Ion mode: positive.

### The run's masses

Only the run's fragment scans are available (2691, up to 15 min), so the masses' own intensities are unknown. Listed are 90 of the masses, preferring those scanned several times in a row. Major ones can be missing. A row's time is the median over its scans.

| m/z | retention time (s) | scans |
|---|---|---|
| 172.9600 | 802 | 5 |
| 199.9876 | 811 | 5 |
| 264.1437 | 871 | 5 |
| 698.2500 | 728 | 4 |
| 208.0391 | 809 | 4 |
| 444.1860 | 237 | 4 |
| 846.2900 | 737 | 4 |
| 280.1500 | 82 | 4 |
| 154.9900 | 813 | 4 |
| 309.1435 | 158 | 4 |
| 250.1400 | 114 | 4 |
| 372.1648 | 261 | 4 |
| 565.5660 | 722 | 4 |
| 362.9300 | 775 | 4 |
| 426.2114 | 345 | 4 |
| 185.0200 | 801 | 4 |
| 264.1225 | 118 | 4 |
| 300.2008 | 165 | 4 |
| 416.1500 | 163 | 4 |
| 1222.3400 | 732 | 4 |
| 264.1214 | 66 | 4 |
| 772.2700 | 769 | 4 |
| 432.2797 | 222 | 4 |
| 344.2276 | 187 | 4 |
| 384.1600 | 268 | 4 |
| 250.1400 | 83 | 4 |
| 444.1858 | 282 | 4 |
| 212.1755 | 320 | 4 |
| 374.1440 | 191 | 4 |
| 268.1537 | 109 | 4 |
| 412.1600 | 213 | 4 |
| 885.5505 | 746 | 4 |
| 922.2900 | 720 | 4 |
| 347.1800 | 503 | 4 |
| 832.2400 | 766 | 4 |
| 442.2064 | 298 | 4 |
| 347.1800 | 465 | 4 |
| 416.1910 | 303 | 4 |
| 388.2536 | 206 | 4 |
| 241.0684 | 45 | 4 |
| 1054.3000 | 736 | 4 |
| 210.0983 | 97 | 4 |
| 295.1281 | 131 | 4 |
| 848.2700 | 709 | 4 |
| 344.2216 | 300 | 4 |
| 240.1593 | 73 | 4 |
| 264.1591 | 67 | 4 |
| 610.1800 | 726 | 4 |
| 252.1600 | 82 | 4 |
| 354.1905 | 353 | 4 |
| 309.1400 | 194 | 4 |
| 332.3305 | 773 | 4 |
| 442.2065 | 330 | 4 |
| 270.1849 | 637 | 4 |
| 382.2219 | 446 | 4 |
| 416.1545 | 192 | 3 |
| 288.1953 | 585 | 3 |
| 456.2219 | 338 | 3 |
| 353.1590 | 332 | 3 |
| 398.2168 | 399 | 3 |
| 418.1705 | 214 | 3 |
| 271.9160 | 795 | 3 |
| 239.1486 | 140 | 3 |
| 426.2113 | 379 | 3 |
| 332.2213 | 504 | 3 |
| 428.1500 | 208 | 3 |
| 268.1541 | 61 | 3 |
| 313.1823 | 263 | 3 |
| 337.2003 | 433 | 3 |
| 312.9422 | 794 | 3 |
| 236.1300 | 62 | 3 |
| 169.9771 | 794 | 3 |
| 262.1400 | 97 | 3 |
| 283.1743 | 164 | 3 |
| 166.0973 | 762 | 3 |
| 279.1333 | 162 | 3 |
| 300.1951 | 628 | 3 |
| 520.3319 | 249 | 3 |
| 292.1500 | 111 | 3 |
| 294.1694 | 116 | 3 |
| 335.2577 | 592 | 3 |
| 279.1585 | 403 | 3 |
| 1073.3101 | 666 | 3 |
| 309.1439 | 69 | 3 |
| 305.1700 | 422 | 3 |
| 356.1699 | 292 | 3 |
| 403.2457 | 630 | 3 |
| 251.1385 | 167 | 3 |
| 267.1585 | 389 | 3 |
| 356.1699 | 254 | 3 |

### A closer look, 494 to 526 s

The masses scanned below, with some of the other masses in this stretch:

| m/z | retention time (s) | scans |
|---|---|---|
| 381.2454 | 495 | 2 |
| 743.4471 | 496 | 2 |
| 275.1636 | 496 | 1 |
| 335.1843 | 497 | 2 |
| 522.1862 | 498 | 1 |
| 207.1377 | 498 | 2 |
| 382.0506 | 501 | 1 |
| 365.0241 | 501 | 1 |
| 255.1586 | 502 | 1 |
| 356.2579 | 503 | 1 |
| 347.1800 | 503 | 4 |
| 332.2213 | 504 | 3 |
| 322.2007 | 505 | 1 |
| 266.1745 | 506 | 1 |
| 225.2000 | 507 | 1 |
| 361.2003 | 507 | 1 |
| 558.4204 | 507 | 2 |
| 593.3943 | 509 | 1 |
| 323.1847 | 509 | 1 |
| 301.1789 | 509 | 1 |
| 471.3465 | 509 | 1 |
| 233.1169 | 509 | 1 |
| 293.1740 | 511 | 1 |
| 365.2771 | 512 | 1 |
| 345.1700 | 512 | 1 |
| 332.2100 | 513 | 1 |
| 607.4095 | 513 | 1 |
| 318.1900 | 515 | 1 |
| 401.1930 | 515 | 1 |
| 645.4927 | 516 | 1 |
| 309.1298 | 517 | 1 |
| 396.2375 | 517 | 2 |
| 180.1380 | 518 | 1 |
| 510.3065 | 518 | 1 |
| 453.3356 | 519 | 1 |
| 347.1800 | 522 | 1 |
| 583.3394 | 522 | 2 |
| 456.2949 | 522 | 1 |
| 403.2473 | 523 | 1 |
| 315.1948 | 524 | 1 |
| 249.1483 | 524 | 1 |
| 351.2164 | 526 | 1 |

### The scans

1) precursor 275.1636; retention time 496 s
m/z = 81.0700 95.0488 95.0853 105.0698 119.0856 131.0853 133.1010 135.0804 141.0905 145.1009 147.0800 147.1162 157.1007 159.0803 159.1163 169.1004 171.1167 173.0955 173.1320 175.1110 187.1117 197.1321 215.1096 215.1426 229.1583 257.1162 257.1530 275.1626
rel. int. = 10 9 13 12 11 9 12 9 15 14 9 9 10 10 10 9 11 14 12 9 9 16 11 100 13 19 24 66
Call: The ion is C17H23O3+. Estimated probability 1.00.
Peak formulas, by exact mass: 81.0700 C6H9+; 95.0488 C6H7O+; 95.0853 C7H11+; 105.0698 C8H9+; 119.0856 C9H11+; 131.0853 C10H11+; 135.0804 C9H11O+; 141.0905 C8H13O2+; 147.0800 C10H11O+; 147.1162 C11H15+; 157.1007 C12H13+; 159.0803 C11H11O+; 159.1163 C12H15+; 169.1004 C13H13+; 171.1167 C13H15+; 173.0955 C12H13O+; 173.1320 C13H17+; 175.1110 C12H15O+; 187.1117 C13H15O+ (loss of C4H8O2); 197.1321 C15H17+ (loss of C2H6O3); 215.1426 C15H19O+ (loss of C2H4O2); 229.1583 C16H21O+ (loss of CH2O2); 257.1530 C17H21O2+ (loss of H2O); 275.1626 precursor

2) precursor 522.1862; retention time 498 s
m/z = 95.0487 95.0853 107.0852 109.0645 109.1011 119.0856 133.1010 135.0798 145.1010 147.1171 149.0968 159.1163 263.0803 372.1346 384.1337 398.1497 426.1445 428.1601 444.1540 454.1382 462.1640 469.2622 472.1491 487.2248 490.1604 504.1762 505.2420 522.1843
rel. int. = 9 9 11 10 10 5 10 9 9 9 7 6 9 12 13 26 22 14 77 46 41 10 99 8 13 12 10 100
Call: C27H28N3O8+; most likely C27H27N3O8 as [M+H]+. No structure assigned. Estimated probability 0.86.
Peak formulas, by exact mass: 95.0487 C6H7O+; 95.0853 C7H11+; 107.0852 C8H11+; 109.0645 C7H9O+; 109.1011 C8H13+; 119.0856 C9H11+; 135.0798 C9H11O+; 147.1171 C11H15+; 149.0968 C10H13O+; 159.1163 C12H15+; 263.0803 C16H11N2O2+; 384.1337 C23H18N3O3+; 398.1497 C24H20N3O3+; 426.1445 C25H20N3O4+; 428.1601 C25H22N3O4+ (loss of C2H6O4); 444.1540 C25H22N3O5+ (loss of C2H6O3); 454.1382 C26H20N3O5+; 462.1640 C25H24N3O6+ (loss of C2H4O2); 472.1491 C26H22N3O6+; 490.1604 C26H24N3O7+ (loss of CH4O); 504.1762 C27H26N3O7+ (loss of H2O); 522.1843 precursor

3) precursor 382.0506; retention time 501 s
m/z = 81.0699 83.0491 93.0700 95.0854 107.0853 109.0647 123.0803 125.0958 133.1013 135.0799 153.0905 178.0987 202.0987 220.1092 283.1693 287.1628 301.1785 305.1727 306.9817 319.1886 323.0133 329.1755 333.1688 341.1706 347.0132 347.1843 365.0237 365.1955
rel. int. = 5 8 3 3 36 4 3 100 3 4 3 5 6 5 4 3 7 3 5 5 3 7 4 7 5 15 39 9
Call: Formula candidates: C17H17ClNO5S+, score 0.36. Precursor loses NH3 to 365.0237. Low-mass fragments fit 125.0958 C8H13O+, 107.0853 C8H11+, 83.0491 C5H7O+.

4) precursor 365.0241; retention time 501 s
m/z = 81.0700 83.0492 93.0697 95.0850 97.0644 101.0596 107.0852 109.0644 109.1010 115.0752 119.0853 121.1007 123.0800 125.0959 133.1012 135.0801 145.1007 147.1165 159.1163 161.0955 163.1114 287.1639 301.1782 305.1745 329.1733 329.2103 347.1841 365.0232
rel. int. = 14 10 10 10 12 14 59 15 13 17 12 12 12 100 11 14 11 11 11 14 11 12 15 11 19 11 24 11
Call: Low-mass fragments fit 163.1114 C11H15O+, 159.1163 C12H15+, 147.1165 C11H15+, 135.0801 C9H11O+, 125.0959 C8H13O+, 123.0800 C8H11O+, 119.0853 C9H11+, 115.0752 C6H11O2+, 109.1010 C8H13+, 109.0644 C7H9O+, 107.0852 C8H11+, 101.0596 C5H9O2+, 97.0644 C6H9O+, 95.0850 C7H11+, 93.0697 C7H9+, 83.0492 C5H7O+, 81.0700 C6H9+.

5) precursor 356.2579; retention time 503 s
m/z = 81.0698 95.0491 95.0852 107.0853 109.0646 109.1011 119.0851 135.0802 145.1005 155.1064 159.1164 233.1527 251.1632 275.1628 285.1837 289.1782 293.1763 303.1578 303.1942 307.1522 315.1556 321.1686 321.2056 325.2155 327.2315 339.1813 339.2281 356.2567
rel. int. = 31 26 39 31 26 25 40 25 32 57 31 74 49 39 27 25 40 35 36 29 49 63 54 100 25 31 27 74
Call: Tentative composition C23H34NO2+. A better scan would help confirm this. Estimated probability 0.78.
Peak formulas, by exact mass: 81.0698 C6H9+; 95.0491 C6H7O+; 95.0852 C7H11+; 107.0853 C8H11+; 109.0646 C7H9O+; 109.1011 C8H13+; 119.0851 C9H11+; 135.0802 C9H11O+; 155.1064 C9H15O2+; 159.1164 C12H15+; 233.1527 C15H21O2+; 285.1837 C19H25O2+ (loss of C4H9N); 325.2155 C22H29O2+ (loss of CH5N); 327.2315 C22H31O2+ (loss of CH3N); 356.2567 precursor

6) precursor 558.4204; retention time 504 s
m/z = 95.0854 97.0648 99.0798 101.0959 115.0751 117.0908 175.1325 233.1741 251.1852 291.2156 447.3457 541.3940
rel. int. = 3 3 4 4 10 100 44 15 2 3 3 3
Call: Tentatively PPG (9), CC(O)COC(C)COC(C)COC(C)COC(C)COC(C)COC(C)COC(C)COC(C)CO (C27H56O10, [M+NH4]+). Estimated probability 0.67. Likely class: Organooxygen compounds.
Chance of each structure for C27H56O10 [M+NH4]+: PPG (9), CC(O)COC(C)COC(C)COC(C)COC(C)COC(C)COC(C)COC(C)COC(C)CO: 67%; other: 33%
Peak formulas, by exact mass: 115.0751 C6H11O2+; 117.0908 C6H13O2+; 175.1325 C9H19O3+; 233.1741 C12H25O4+

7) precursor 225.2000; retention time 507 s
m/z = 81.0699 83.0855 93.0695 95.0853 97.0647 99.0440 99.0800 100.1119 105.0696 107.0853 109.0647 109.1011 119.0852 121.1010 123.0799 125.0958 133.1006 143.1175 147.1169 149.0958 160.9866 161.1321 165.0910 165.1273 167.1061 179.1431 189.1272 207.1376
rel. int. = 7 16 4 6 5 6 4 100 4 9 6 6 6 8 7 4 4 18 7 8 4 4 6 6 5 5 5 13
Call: No confident match or formula.

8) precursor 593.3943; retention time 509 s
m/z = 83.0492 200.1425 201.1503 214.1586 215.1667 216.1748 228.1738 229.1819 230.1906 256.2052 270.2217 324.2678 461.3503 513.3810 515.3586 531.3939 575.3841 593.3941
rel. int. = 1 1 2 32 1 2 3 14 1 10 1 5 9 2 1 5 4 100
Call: Formula candidates: C36H53N2O5+, score 0.87. Assuming C36H53N2O5+: fragments: 575.3841 C36H51N2O4+, 531.3939 C35H51N2O2+, 513.3810 C35H49N2O+, 461.3503 C31H45N2O+, 324.2678 C23H34N+, 256.2052 C18H26N+, 228.1738 C16H22N+, 216.1748 C15H22N+, 214.1586 C15H20N+. Precursor loses H2O to 575.3841, C5H8O4 to 461.3503.

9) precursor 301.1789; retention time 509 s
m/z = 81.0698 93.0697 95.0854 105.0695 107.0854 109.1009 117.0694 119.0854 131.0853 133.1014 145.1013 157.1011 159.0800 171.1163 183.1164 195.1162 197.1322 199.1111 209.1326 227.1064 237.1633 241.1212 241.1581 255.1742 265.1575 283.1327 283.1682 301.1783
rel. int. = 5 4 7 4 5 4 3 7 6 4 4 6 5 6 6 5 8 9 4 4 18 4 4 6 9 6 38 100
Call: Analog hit: a known compound | C=C1C(=O)OC2C1CCC(C)C(CCC(=O)O)C2(C)O | [M+H-2H2O]+ | delta +54.0470 | +C4H6. (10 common, 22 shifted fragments) That gives C19H25O3+. The scaffold is a hypothesis.
Peak formulas, by exact mass: 81.0698 C6H9+; 93.0697 C7H9+; 105.0695 C8H9+; 109.1009 C8H13+; 117.0694 C9H9+; 119.0854 C9H11+; 131.0853 C10H11+; 157.1011 C12H13+; 159.0800 C11H11O+; 171.1163 C13H15+; 183.1164 C14H15+; 195.1162 C15H15+; 197.1322 C15H17+; 199.1111 C14H15O+; 209.1326 C16H17+ (loss of C3H8O3); 227.1064 C15H15O2+ (loss of C4H10O); 237.1633 C18H21+ (loss of CH2O2 + H2O); 241.1212 C16H17O2+ (loss of C3H8O); 241.1581 C17H21O+ (loss of C2H4O2); 255.1742 C18H23O+ (loss of CH2O2); 265.1575 C19H21O+ (loss of 2 H2O); 283.1682 C19H23O2+ (loss of H2O); 301.1783 precursor

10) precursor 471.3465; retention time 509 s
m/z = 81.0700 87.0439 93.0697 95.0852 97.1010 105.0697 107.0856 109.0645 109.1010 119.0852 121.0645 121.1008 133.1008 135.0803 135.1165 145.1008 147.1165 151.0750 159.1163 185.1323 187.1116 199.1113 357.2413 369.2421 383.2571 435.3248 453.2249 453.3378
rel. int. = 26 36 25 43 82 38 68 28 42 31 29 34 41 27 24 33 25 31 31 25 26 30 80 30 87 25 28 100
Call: C30H47O4+; most likely C30H46O4 as [M+H]+. No structure assigned. Estimated probability 0.78.
Peak formulas, by exact mass: 81.0700 C6H9+; 87.0439 C4H7O2+; 93.0697 C7H9+; 95.0852 C7H11+; 97.1010 C7H13+; 105.0697 C8H9+; 107.0856 C8H11+; 109.0645 C7H9O+; 109.1010 C8H13+; 119.0852 C9H11+; 121.0645 C8H9O+; 135.0803 C9H11O+; 135.1165 C10H15+; 147.1165 C11H15+; 151.0750 C9H11O2+; 159.1163 C12H15+; 185.1323 C14H17+; 187.1116 C13H15O+; 199.1113 C14H15O+; 357.2413 C23H33O3+; 369.2421 C24H33O3+; 383.2571 C25H35O3+ (loss of C5H12O); 435.3248 C30H43O2+ (loss of 2 H2O)

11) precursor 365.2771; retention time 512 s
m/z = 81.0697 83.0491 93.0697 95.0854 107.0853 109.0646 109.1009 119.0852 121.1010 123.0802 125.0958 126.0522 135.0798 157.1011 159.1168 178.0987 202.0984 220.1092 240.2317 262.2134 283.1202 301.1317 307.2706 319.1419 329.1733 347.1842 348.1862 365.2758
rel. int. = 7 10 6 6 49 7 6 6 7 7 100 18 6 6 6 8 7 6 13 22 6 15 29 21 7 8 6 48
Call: [M+Na]+ of C19H38N2O3; a weak lead is Lauramidopropyl betaine, CCCCCCCCCCCC(=O)NCCC[N+](C)(C)CC(=O)[O-] or something close to it. A better scan would help confirm this. Estimated probability 0.63.
Peak formulas, by exact mass: 81.0697 C6H9+; 83.0491 C5H7O+; 93.0697 C7H9+; 95.0854 C7H11+; 107.0853 C8H11+; 109.0646 C7H9O+; 109.1009 C8H13+; 119.0852 C9H11+; 123.0802 C8H11O+; 125.0958 C8H13O+; 126.0522 C4H9NNaO2+; 135.0798 C9H11O+; 157.1011 C12H13+; 159.1168 C12H15+; 240.2317 C15H30NO+; 262.2134 C15H29NNaO+; 307.2706 C17H36N2NaO+ (loss of C2H2O2); 365.2758 precursor

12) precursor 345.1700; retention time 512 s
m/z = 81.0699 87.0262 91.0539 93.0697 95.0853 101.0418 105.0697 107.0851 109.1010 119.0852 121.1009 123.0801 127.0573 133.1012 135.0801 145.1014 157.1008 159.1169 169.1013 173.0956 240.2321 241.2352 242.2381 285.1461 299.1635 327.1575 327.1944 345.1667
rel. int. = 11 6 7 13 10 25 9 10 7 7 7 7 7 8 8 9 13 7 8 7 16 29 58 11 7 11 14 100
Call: Precursor loses CH2O2 to 299.1635. Low-mass fragments fit 169.1013 C13H13+, 159.1169 C12H15+, 157.1008 C12H13+, 135.0801 C9H11O+, 123.0801 C8H11O+, 119.0852 C9H11+, 109.1010 C8H13+, 107.0851 C8H11+, 105.0697 C8H9+, 95.0853 C7H11+, 93.0697 C7H9+, 91.0539 C7H7+, 81.0699 C6H9+.

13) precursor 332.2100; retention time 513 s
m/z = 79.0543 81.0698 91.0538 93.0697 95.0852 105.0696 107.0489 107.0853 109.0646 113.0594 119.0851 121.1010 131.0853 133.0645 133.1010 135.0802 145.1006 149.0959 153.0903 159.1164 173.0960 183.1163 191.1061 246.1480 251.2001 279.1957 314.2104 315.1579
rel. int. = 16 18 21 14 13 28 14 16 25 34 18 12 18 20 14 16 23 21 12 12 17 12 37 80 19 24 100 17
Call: Low-mass fragments fit 159.1164 C12H15+, 131.0853 C10H11+, 119.0851 C9H11+, 113.0594 C6H9O2+, 109.0646 C7H9O+, 107.0853 C8H11+, 107.0489 C7H7O+, 105.0696 C8H9+, 95.0852 C7H11+, 93.0697 C7H9+, 91.0538 C7H7+, 81.0698 C6H9+, 79.0543 C6H7+. Commonly read as 91.0538 (benzyl or tropylium), though other structures fit.

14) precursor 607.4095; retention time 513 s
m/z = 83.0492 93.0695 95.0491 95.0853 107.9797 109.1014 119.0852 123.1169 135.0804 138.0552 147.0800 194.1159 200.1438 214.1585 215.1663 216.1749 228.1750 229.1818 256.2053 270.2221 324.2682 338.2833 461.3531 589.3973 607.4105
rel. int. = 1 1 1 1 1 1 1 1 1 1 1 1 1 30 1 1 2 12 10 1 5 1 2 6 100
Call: Formula candidates: C37H55N2O5+, score 0.88. The first would be C37H54N2O5 as [M+H]+. Assuming C37H55N2O5+: fragments: 589.3973 C37H53N2O4+, 461.3531 C31H45N2O+, 324.2682 C23H34N+, 256.2053 C18H26N+, 228.1750 C16H22N+, 214.1585 C15H20N+, 93.0695 C7H9+. Precursor loses H2O to 589.3973.

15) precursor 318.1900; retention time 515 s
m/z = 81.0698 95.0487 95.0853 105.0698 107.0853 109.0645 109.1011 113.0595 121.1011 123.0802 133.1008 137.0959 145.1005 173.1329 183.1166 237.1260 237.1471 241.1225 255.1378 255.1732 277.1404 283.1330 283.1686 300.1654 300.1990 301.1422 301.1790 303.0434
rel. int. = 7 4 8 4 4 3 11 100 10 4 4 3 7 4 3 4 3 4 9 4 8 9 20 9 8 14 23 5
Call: C15H28NO6+; most likely C15H24O6 as [M+NH4]+. No structure assigned. A better scan would help confirm this. Estimated probability 0.82.
Peak formulas, by exact mass: 81.0698 C6H9+; 95.0853 C7H11+; 105.0698 C8H9+; 109.1011 C8H13+; 113.0595 C6H9O2+

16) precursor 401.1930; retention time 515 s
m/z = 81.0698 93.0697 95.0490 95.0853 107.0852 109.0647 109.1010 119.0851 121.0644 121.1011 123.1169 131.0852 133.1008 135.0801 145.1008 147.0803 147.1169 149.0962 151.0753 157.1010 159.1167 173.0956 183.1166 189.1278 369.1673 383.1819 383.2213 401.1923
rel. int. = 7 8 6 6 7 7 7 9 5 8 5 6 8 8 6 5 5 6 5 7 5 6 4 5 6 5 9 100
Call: C21H30NaO6+; most likely C21H30O6 as [M+Na]+. No structure assigned. Estimated probability 0.71.
Peak formulas, by exact mass: 81.0698 C6H9+; 93.0697 C7H9+; 95.0490 C6H7O+; 95.0853 C7H11+; 107.0852 C8H11+; 109.0647 C7H9O+; 109.1010 C8H13+; 119.0851 C9H11+; 121.0644 C8H9O+; 123.1169 C9H15+; 131.0852 C10H11+; 135.0801 C9H11O+; 147.0803 C10H11O+; 147.1169 C11H15+; 149.0962 C10H13O+; 151.0753 C9H11O2+; 157.1010 C12H13+; 159.1167 C12H15+; 173.0956 C12H13O+; 183.1166 C14H15+; 189.1278 C13H17O+; 369.1673 C20H26NaO5+ (loss of CH4O); 383.1819 C21H28NaO5+ (loss of H2O); 401.1923 precursor

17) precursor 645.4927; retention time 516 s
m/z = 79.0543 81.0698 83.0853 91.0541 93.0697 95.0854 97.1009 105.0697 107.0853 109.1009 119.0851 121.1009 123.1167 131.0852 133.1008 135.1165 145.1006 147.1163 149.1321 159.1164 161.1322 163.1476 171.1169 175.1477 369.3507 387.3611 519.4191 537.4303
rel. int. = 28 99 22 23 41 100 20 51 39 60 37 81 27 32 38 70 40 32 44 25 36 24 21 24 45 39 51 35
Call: Tentative composition C36H69O9+. Another ion of the same compound would help confirm this. Estimated probability 0.72.
Peak formulas, by exact mass: 79.0543 C6H7+; 81.0698 C6H9+; 83.0853 C6H11+; 91.0541 C7H7+; 93.0697 C7H9+; 95.0854 C7H11+; 97.1009 C7H13+; 105.0697 C8H9+; 107.0853 C8H11+; 109.1009 C8H13+; 119.0851 C9H11+; 123.1167 C9H15+; 131.0852 C10H11+; 135.1165 C10H15+; 147.1163 C11H15+; 149.1321 C11H17+; 159.1164 C12H15+; 161.1322 C12H17+; 163.1476 C12H19+; 171.1169 C13H15+; 175.1477 C13H19+

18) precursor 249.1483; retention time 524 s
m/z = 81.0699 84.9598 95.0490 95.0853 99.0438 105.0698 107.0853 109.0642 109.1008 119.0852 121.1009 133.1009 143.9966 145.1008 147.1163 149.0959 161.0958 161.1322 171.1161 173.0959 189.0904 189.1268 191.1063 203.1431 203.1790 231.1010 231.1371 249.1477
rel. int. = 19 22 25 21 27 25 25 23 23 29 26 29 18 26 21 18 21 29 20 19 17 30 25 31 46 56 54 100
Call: C15H21O3+; most likely C15H20O3 as [M+H]+. No structure assigned. Estimated probability 0.80. Likely class: Prenol lipids.
Peak formulas, by exact mass: 81.0699 C6H9+; 95.0490 C6H7O+; 95.0853 C7H11+; 99.0438 C5H7O2+; 105.0698 C8H9+; 107.0853 C8H11+; 109.0642 C7H9O+; 109.1008 C8H13+; 119.0852 C9H11+; 147.1163 C11H15+; 149.0959 C10H13O+; 161.0958 C11H13O+ (loss of C4H8O2); 161.1322 C12H17+ (loss of C3H4O3); 171.1161 C13H15+ (loss of C2H6O3); 173.0959 C12H13O+ (loss of C3H8O2); 189.0904 C12H13O2+ (loss of C3H8O); 189.1268 C13H17O+ (loss of C2H4O2); 191.1063 C12H15O2+ (loss of C3H6O); 203.1431 C14H19O+ (loss of CH2O2); 231.1371 C15H19O2+ (loss of H2O); 249.1477 precursor

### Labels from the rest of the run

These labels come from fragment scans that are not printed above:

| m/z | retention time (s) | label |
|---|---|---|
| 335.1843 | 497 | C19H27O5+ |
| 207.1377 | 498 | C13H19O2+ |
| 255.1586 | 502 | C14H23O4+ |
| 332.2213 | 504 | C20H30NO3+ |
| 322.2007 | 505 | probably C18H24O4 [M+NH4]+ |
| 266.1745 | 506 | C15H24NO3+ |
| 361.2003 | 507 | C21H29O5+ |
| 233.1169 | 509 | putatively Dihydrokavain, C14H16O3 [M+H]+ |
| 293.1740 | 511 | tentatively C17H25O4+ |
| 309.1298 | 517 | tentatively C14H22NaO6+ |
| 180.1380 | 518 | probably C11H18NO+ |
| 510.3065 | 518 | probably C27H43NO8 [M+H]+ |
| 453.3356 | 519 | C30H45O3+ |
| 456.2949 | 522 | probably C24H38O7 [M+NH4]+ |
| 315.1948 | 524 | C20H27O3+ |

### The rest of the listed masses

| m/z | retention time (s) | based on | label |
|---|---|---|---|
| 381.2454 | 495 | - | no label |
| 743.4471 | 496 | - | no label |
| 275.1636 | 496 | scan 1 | C17H23O3+ |
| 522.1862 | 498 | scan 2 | probably C27H27N3O8 [M+H]+ |
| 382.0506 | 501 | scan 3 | no label |
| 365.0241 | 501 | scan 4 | no label |
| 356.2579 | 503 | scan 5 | tentatively C23H34NO2+ |
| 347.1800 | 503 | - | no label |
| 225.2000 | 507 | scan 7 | no label |
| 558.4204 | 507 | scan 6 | tentatively PPG (9), C27H56O10 [M+NH4]+, usually a lab contaminant |
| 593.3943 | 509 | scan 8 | no label |
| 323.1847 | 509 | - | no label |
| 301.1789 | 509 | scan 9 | C19H25O3+ |
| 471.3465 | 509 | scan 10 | probably C30H46O4 [M+H]+ |
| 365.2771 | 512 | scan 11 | tentatively Lauramidopropyl betaine or an isomer, C19H38N2O3 [M+Na]+, usually a lab contaminant |
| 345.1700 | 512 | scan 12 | no label |
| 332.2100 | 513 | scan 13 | no label |
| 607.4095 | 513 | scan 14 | no label |
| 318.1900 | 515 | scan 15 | probably C15H24O6 [M+NH4]+ |
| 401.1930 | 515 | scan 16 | probably C21H30O6 [M+Na]+ |
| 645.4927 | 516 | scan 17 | tentatively C36H69O9+ |
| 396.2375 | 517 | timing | probably [M+NH4]+ of the molecule that gives 401.1930 (C21H30O6) |
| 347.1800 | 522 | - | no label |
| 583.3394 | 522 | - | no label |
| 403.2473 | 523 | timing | probably [M+H-2H2O]+ of the molecule that gives 456.2949 (C24H38O7) |
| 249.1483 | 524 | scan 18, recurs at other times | probably C15H20O3 [M+H]+ (perhaps background, or a peak's tail) |
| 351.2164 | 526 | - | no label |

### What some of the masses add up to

- At 515 s, 2 masses probably come from one molecule, C21H30O6: 401.1930 [M+Na]+ and 396.2375 [M+NH4]+.
- At 522 s, 2 masses probably come from one molecule, C24H38O7: 456.2949 [M+NH4]+ and 403.2473 [M+H-2H2O]+.